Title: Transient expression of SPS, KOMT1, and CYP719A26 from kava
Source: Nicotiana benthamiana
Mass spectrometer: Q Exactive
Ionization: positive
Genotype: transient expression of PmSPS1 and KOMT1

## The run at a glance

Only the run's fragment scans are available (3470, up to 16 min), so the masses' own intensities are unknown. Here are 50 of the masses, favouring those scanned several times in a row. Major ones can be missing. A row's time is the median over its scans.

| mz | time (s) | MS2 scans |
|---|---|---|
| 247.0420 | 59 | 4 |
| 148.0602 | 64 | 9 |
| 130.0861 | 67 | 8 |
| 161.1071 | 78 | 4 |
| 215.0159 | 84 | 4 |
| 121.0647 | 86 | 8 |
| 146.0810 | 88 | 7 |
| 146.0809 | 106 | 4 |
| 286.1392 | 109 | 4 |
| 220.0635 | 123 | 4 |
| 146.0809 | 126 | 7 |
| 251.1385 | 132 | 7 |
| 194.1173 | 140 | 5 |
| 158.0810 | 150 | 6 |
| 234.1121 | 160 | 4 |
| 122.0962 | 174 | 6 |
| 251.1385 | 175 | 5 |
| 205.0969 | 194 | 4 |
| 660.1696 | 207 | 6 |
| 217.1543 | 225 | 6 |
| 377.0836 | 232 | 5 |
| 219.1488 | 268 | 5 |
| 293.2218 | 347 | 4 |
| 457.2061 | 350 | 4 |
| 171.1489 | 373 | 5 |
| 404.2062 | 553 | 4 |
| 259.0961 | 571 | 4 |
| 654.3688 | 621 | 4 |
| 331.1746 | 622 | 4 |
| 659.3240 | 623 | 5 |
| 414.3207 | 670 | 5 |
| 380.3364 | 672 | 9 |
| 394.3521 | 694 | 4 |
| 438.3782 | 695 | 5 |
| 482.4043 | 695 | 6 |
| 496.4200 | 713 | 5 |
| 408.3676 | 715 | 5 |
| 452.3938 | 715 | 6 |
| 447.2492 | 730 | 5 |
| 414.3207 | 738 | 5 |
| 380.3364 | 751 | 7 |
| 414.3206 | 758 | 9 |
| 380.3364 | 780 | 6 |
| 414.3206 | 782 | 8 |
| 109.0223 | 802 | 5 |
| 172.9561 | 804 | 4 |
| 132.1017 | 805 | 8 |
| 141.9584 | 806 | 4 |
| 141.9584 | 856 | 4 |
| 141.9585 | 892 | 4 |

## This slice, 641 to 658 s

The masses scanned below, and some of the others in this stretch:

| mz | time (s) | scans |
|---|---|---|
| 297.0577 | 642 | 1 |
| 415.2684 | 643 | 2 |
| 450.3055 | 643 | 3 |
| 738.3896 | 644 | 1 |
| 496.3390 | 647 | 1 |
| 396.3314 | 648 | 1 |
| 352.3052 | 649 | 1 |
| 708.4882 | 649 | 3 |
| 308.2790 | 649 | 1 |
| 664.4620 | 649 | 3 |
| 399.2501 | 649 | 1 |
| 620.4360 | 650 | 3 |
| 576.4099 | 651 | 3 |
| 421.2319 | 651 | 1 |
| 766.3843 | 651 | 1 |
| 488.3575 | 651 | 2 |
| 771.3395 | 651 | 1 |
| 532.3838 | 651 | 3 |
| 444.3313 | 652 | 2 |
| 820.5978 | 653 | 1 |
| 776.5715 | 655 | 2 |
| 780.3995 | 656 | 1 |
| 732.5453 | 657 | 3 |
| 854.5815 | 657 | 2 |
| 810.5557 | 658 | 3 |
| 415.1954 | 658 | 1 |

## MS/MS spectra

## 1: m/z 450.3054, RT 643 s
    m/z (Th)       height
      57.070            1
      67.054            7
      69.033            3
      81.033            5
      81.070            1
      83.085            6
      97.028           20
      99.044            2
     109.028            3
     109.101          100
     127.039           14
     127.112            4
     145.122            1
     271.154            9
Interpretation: C22H44NO8+; most likely C22H40O8 as [M+NH4]+. No structure assigned.
Peak assignments:
- 67.054 C5H7+
- 81.033 C5H5O+
- 83.085 C6H11+
- 97.028 C5H5O2+
- 109.101 C8H13+
- 127.039 C6H7O3+

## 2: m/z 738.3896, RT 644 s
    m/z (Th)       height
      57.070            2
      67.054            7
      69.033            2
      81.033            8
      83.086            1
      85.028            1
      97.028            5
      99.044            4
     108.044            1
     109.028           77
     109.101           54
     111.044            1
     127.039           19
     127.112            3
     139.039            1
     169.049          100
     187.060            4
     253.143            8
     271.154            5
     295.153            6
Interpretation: C34H60NO16+; most likely C34H56O16 as [M+NH4]+. No structure assigned. Likely class: Saccharolipids.
Peak assignments:
- 67.054 C5H7+
- 81.033 C5H5O+
- 97.028 C5H5O2+
- 109.028 C6H5O2+
- 109.101 C8H13+
- 127.039 C6H7O3+
- 169.049 C8H9O4+
- 253.143 C14H21O4+
- 271.154 C14H23O5+
- 295.153 C16H23O5+

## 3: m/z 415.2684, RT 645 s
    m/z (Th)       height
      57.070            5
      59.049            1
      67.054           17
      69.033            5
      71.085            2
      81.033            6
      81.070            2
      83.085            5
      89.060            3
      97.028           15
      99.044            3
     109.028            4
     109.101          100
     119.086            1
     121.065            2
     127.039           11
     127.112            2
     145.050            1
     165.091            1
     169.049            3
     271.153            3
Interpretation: Comes out with scan 1, and the two masses fit one molecule, C22H40O8, as [M+NH4]+ there and [M+H-H2O]+ here. The ion is then C22H39O7+.
Peak assignments:
- 57.070 C4H9+
- 67.054 C5H7+
- 69.033 C4H5O+
- 81.033 C5H5O+
- 83.085 C6H11+
- 97.028 C5H5O2+
- 109.101 C8H13+
- 127.039 C6H7O3+

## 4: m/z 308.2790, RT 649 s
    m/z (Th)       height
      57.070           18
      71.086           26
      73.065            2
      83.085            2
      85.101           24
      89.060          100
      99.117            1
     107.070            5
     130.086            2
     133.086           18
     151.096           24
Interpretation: C16H38NO4+; most likely C16H34O4 as [M+NH4]+. No structure assigned. Likely class: Organooxygen compounds.
Peak assignments:
- 57.070 C4H9+
- 71.086 C5H11+
- 85.101 C6H13+
- 107.070 C4H11O3+
- 151.096 C6H15O4+
Possible structures for C16H34O4 [M+NH4]+ (probability):
- 2-[2-(2-decoxyethoxy)ethoxy]ethanol, CCCCCCCCCCOCCOCCOCCO (0.49)
- 2-[2-[2-(8-methylnonoxy)ethoxy]ethoxy]ethanol, CC(C)CCCCCCCOCCOCCOCCO (0.14)
- 2-[2-[2-(3-methylnonoxy)ethoxy]ethoxy]ethanol, CCCCCCC(C)CCOCCOCCOCCO (0.06)
- 2-[2-[2-(7-methylnonoxy)ethoxy]ethoxy]ethanol, CCC(C)CCCCCCOCCOCCOCCO (0.04)
- not listed (0.27)

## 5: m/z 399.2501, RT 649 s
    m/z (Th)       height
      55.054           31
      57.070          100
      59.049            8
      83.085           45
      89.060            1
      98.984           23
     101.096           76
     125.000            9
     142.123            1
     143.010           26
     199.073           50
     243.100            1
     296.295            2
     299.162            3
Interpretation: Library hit: Tri(butoxyethyl)phosphate; C18H39O7P; [M+H]+; CCCCOCCOP(=O)(OCCOCCCC)OCCOCCCC. No standard was run, so an isomer is possible. (Organic acids and derivatives / Organic phosphoric acids and derivatives).
Peak assignments:
- 55.054 C4H7+
- 57.070 C4H9+ (*CCCC)
- 59.049 C3H7O+
- 83.085 C6H11+
- 89.060 C4H9O2+
- 98.984 H4O4P+
- 101.096 C6H13O+ (*CCOCCCC)
- 125.000 C2H6O4P+
- 143.010 C2H8O5P+
- 199.073 C6H16O5P+
- 243.100 C8H20O6P+
- 299.162 C12H28O6P+ (*OP(=O)(OCCOCCCC)OCCOCCCC)

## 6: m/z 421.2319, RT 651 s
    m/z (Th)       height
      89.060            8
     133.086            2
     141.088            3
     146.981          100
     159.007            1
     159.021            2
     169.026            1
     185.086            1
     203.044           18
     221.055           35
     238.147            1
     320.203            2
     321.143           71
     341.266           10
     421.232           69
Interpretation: Comes out with scan 5, and together they fit one molecule, C18H39O7P, as [M+H]+ there and [M+Na]+ here. That would make the ion C18H39NaO7P+.
Peak assignments:
- 89.060 C4H9O2+
- 146.981 C2H5NaO4P+
- 203.044 C6H13NaO4P+
- 221.055 C6H15NaO5P+
- 321.143 C12H27NaO6P+
- 341.266 C18H38NaO4+
- 421.232 C18H39NaO7P+ (precursor)
Possible structures for C18H39O7P [M+Na]+ (probability):
- Tri(butoxyethyl)phosphate, CCCCOCCOP(=O)(OCCOCCCC)OCCOCCCC (0.17)
- not listed (0.83)

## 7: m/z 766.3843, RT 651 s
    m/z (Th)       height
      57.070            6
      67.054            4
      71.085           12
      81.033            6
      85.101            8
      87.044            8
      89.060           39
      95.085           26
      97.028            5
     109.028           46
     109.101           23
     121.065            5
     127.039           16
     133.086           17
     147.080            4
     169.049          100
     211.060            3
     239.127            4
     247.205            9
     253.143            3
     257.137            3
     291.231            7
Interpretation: C35H60NO17+; most likely C35H56O17 as [M+NH4]+. No structure assigned.
Peak assignments:
- 57.070 C4H9+
- 71.085 C5H11+
- 81.033 C5H5O+
- 85.101 C6H13+
- 87.044 C4H7O2+
- 89.060 C4H9O2+
- 95.085 C7H11+
- 97.028 C5H5O2+
- 109.028 C6H5O2+
- 109.101 C8H13+
- 121.065 C8H9O+
- 127.039 C6H7O3+
- 133.086 C6H13O3+
- 169.049 C8H9O4+
- 239.127 C13H19O4+
- 247.205 C17H27O+
- 291.231 C19H31O2+

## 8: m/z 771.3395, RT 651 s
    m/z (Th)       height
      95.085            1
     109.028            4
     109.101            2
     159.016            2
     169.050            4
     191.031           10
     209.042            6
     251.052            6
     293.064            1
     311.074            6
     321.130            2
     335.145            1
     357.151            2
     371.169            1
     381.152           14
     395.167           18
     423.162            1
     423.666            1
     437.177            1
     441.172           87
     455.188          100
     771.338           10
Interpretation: Appears at about the same time as scan 7, and the two masses fit one molecule, C35H56O17, as [M+NH4]+ there and [M+Na]+ here. The ion is then C35H56NaO17+.
Peak assignments:
- 191.031 C8H8NaO4+
- 209.042 C8H10NaO5+
- 251.052 C10H12NaO6+
- 311.074 C12H16NaO8+
- 381.152 C17H26NaO8+
- 395.167 C18H28NaO8+
- 441.172 C19H30NaO10+
- 455.188 C20H32NaO10+
- 771.338 C35H56NaO17+ (precursor)

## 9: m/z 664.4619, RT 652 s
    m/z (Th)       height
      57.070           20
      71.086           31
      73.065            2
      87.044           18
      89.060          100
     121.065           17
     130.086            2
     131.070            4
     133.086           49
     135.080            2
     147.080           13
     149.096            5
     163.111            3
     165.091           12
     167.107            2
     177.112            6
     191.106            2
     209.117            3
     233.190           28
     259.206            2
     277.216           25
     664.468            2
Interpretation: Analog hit: Nonoxynol-9 | CCCCCCCCCc1ccc(OCCOCCOCCOCCOCCOCCOCCOCCOCCO)cc1 | [M+NH4]+ | delta +30.0106 | +CH2O. Ion C34H66NO11+, neutral C34H62O11. The formula is firmer than the structure.
Peak assignments:
- 57.070 C4H9+
- 71.086 C5H11+
- 87.044 C4H7O2+
- 89.060 C4H9O2+
- 121.065 C8H9O+
- 131.070 C6H11O3+
- 133.086 C6H13O3+
- 135.080 C9H11O+
- 147.080 C10H11O+
- 149.096 C10H13O+
- 163.111 C11H15O+
- 165.091 C10H13O2+
- 177.112 C8H17O4+
- 191.106 C12H15O2+
- 209.117 C12H17O3+
- 277.216 C18H29O2+
- 664.468 C34H66NO11+ (precursor)

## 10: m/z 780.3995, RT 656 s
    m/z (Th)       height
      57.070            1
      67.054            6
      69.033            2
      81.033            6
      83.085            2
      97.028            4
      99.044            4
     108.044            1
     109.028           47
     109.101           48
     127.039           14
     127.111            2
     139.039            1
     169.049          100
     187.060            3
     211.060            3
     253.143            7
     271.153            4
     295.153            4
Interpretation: C36H62NO17+; most likely C36H58O17 as [M+NH4]+. No structure assigned. Likely class: Saccharolipids.
Peak assignments:
- 67.054 C5H7+
- 81.033 C5H5O+
- 97.028 C5H5O2+
- 109.028 C6H5O2+
- 109.101 C8H13+
- 127.039 C6H7O3+
- 169.049 C8H9O4+
- 253.143 C14H21O4+
- 271.153 C14H23O5+
- 295.153 C16H23O5+

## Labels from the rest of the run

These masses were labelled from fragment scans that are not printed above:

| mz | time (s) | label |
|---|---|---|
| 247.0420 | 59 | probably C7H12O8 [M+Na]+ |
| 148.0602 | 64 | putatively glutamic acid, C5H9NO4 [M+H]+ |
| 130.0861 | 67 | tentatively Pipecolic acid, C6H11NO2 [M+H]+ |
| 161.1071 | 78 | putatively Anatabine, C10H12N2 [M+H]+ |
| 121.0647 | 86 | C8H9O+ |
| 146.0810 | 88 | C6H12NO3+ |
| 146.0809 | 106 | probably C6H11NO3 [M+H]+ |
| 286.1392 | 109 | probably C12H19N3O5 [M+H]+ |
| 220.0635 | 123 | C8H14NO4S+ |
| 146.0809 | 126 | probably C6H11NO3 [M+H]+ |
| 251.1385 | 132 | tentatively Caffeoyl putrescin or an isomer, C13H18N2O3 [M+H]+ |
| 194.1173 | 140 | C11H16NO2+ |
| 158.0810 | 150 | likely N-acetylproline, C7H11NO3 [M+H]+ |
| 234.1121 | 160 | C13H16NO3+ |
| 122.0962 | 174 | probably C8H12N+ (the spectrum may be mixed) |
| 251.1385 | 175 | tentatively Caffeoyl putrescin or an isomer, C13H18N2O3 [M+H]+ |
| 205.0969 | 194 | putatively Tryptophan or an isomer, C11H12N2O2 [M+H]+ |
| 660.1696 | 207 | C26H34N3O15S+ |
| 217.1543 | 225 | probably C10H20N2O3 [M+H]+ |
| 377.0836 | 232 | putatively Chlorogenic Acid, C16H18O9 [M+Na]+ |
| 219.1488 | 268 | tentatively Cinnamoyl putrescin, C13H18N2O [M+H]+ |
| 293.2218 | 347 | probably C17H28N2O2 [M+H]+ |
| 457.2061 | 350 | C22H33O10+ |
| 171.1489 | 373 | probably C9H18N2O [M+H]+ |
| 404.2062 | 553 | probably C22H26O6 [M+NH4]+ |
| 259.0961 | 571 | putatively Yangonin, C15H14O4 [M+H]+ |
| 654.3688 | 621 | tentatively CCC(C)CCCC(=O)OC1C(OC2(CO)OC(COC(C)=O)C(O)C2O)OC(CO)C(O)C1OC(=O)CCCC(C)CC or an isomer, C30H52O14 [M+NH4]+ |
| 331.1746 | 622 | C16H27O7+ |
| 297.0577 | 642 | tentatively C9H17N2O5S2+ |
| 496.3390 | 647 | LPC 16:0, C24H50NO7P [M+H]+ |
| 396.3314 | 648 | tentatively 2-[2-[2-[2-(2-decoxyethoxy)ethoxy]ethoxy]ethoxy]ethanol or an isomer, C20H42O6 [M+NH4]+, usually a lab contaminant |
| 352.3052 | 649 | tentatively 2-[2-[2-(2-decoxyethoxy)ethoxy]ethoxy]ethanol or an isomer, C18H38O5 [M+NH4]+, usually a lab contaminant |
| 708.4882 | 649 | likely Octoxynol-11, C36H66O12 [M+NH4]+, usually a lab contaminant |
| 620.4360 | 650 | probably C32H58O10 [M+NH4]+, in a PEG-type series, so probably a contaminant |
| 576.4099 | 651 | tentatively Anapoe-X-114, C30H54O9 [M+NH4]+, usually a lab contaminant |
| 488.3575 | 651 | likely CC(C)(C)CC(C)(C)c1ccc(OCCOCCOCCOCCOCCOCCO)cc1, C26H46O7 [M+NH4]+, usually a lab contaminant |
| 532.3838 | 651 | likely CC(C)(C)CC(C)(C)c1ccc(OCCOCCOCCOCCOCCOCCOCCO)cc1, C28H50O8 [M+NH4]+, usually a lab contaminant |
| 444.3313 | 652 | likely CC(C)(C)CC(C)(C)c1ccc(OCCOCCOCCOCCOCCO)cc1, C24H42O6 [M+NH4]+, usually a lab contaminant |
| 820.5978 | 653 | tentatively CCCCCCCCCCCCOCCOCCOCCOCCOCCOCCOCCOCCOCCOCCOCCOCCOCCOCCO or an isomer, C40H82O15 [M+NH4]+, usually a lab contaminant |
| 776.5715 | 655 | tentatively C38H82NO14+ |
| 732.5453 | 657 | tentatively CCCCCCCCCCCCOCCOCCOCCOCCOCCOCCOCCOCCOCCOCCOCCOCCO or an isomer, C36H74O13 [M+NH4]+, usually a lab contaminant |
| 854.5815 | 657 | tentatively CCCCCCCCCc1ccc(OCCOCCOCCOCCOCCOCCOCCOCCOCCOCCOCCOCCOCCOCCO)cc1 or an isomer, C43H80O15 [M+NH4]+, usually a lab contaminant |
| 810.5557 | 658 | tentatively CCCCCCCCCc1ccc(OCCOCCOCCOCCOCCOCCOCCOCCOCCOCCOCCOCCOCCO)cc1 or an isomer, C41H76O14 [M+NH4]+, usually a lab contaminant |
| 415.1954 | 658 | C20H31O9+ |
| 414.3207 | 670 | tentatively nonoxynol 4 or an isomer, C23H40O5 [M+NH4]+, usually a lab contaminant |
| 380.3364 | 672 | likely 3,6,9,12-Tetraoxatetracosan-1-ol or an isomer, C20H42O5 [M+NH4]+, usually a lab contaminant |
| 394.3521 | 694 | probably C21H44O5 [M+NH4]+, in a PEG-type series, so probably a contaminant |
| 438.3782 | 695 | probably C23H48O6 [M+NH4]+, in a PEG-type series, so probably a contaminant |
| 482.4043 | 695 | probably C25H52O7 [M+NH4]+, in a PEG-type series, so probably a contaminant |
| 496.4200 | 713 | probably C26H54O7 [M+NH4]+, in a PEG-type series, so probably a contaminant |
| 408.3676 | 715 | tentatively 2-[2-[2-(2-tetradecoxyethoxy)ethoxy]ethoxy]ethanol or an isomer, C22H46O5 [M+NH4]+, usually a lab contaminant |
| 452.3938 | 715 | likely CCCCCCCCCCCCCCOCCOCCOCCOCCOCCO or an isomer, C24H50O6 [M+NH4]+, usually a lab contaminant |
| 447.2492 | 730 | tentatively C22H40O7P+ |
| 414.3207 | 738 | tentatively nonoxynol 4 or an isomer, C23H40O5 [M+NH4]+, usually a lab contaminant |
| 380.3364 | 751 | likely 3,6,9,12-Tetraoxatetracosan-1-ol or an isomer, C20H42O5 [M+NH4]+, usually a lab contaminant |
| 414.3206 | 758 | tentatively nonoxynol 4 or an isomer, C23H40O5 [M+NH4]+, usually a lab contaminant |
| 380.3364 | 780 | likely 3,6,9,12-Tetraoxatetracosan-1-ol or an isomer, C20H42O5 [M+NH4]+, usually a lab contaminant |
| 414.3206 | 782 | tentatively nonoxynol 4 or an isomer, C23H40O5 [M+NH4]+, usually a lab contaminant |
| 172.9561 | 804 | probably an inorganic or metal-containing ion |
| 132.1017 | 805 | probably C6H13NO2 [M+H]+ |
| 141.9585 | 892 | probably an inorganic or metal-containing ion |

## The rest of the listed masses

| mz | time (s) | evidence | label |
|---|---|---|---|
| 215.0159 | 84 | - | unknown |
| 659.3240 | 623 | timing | probably [M+Na]+ of the molecule that gives 654.3688 (C30H52O14) |
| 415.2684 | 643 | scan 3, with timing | probably [M+H-H2O]+ of the molecule that gives 450.3055 (C22H40O8) |
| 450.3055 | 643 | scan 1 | probably C22H40O8 [M+NH4]+ |
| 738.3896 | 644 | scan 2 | probably C34H56O16 [M+NH4]+ |
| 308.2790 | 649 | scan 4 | probably C16H34O4 [M+NH4]+, in a PEG-type series, so probably a contaminant |
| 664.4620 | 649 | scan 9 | probably C34H62O11 [M+NH4]+, in a PEG-type series, so probably a contaminant |
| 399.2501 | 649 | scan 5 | putatively Tri(butoxyethyl)phosphate, C18H39O7P [M+H]+, usually a lab contaminant |
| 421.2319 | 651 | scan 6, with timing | probably [M+Na]+ of the molecule that gives 399.2501 (putatively Tri(butoxyethyl)phosphate), usually a lab contaminant |
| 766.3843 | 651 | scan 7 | probably C35H56O17 [M+NH4]+ |
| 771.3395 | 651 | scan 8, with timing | probably [M+Na]+ of the molecule that gives 766.3843 (C35H56O17) |
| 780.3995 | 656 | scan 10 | probably C36H58O17 [M+NH4]+ |
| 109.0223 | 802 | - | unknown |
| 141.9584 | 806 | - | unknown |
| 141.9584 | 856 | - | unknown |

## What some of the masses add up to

- At 621 s, 2 masses probably come from one molecule, tentatively CCC(C)CCCC(=O)OC1C(OC2(CO)OC(COC(C)=O)C(O)C2O)OC(CO)C(O)C1OC(=O)CCCC(C)CC or an isomer (C30H52O14): 654.3688 [M+NH4]+ and 659.3240 [M+Na]+.
- At 643 s, 2 masses probably come from one molecule, C22H40O8: 450.3055 [M+NH4]+ and 415.2684 [M+H-H2O]+.
- At 649 s, 2 masses probably come from one molecule, putatively Tri(butoxyethyl)phosphate (C18H39O7P), usually a lab contaminant: 399.2501 [M+H]+ and 421.2319 [M+Na]+.
- At 651 s, 2 masses probably come from one molecule, C35H56O17: 766.3843 [M+NH4]+ and 771.3395 [M+Na]+.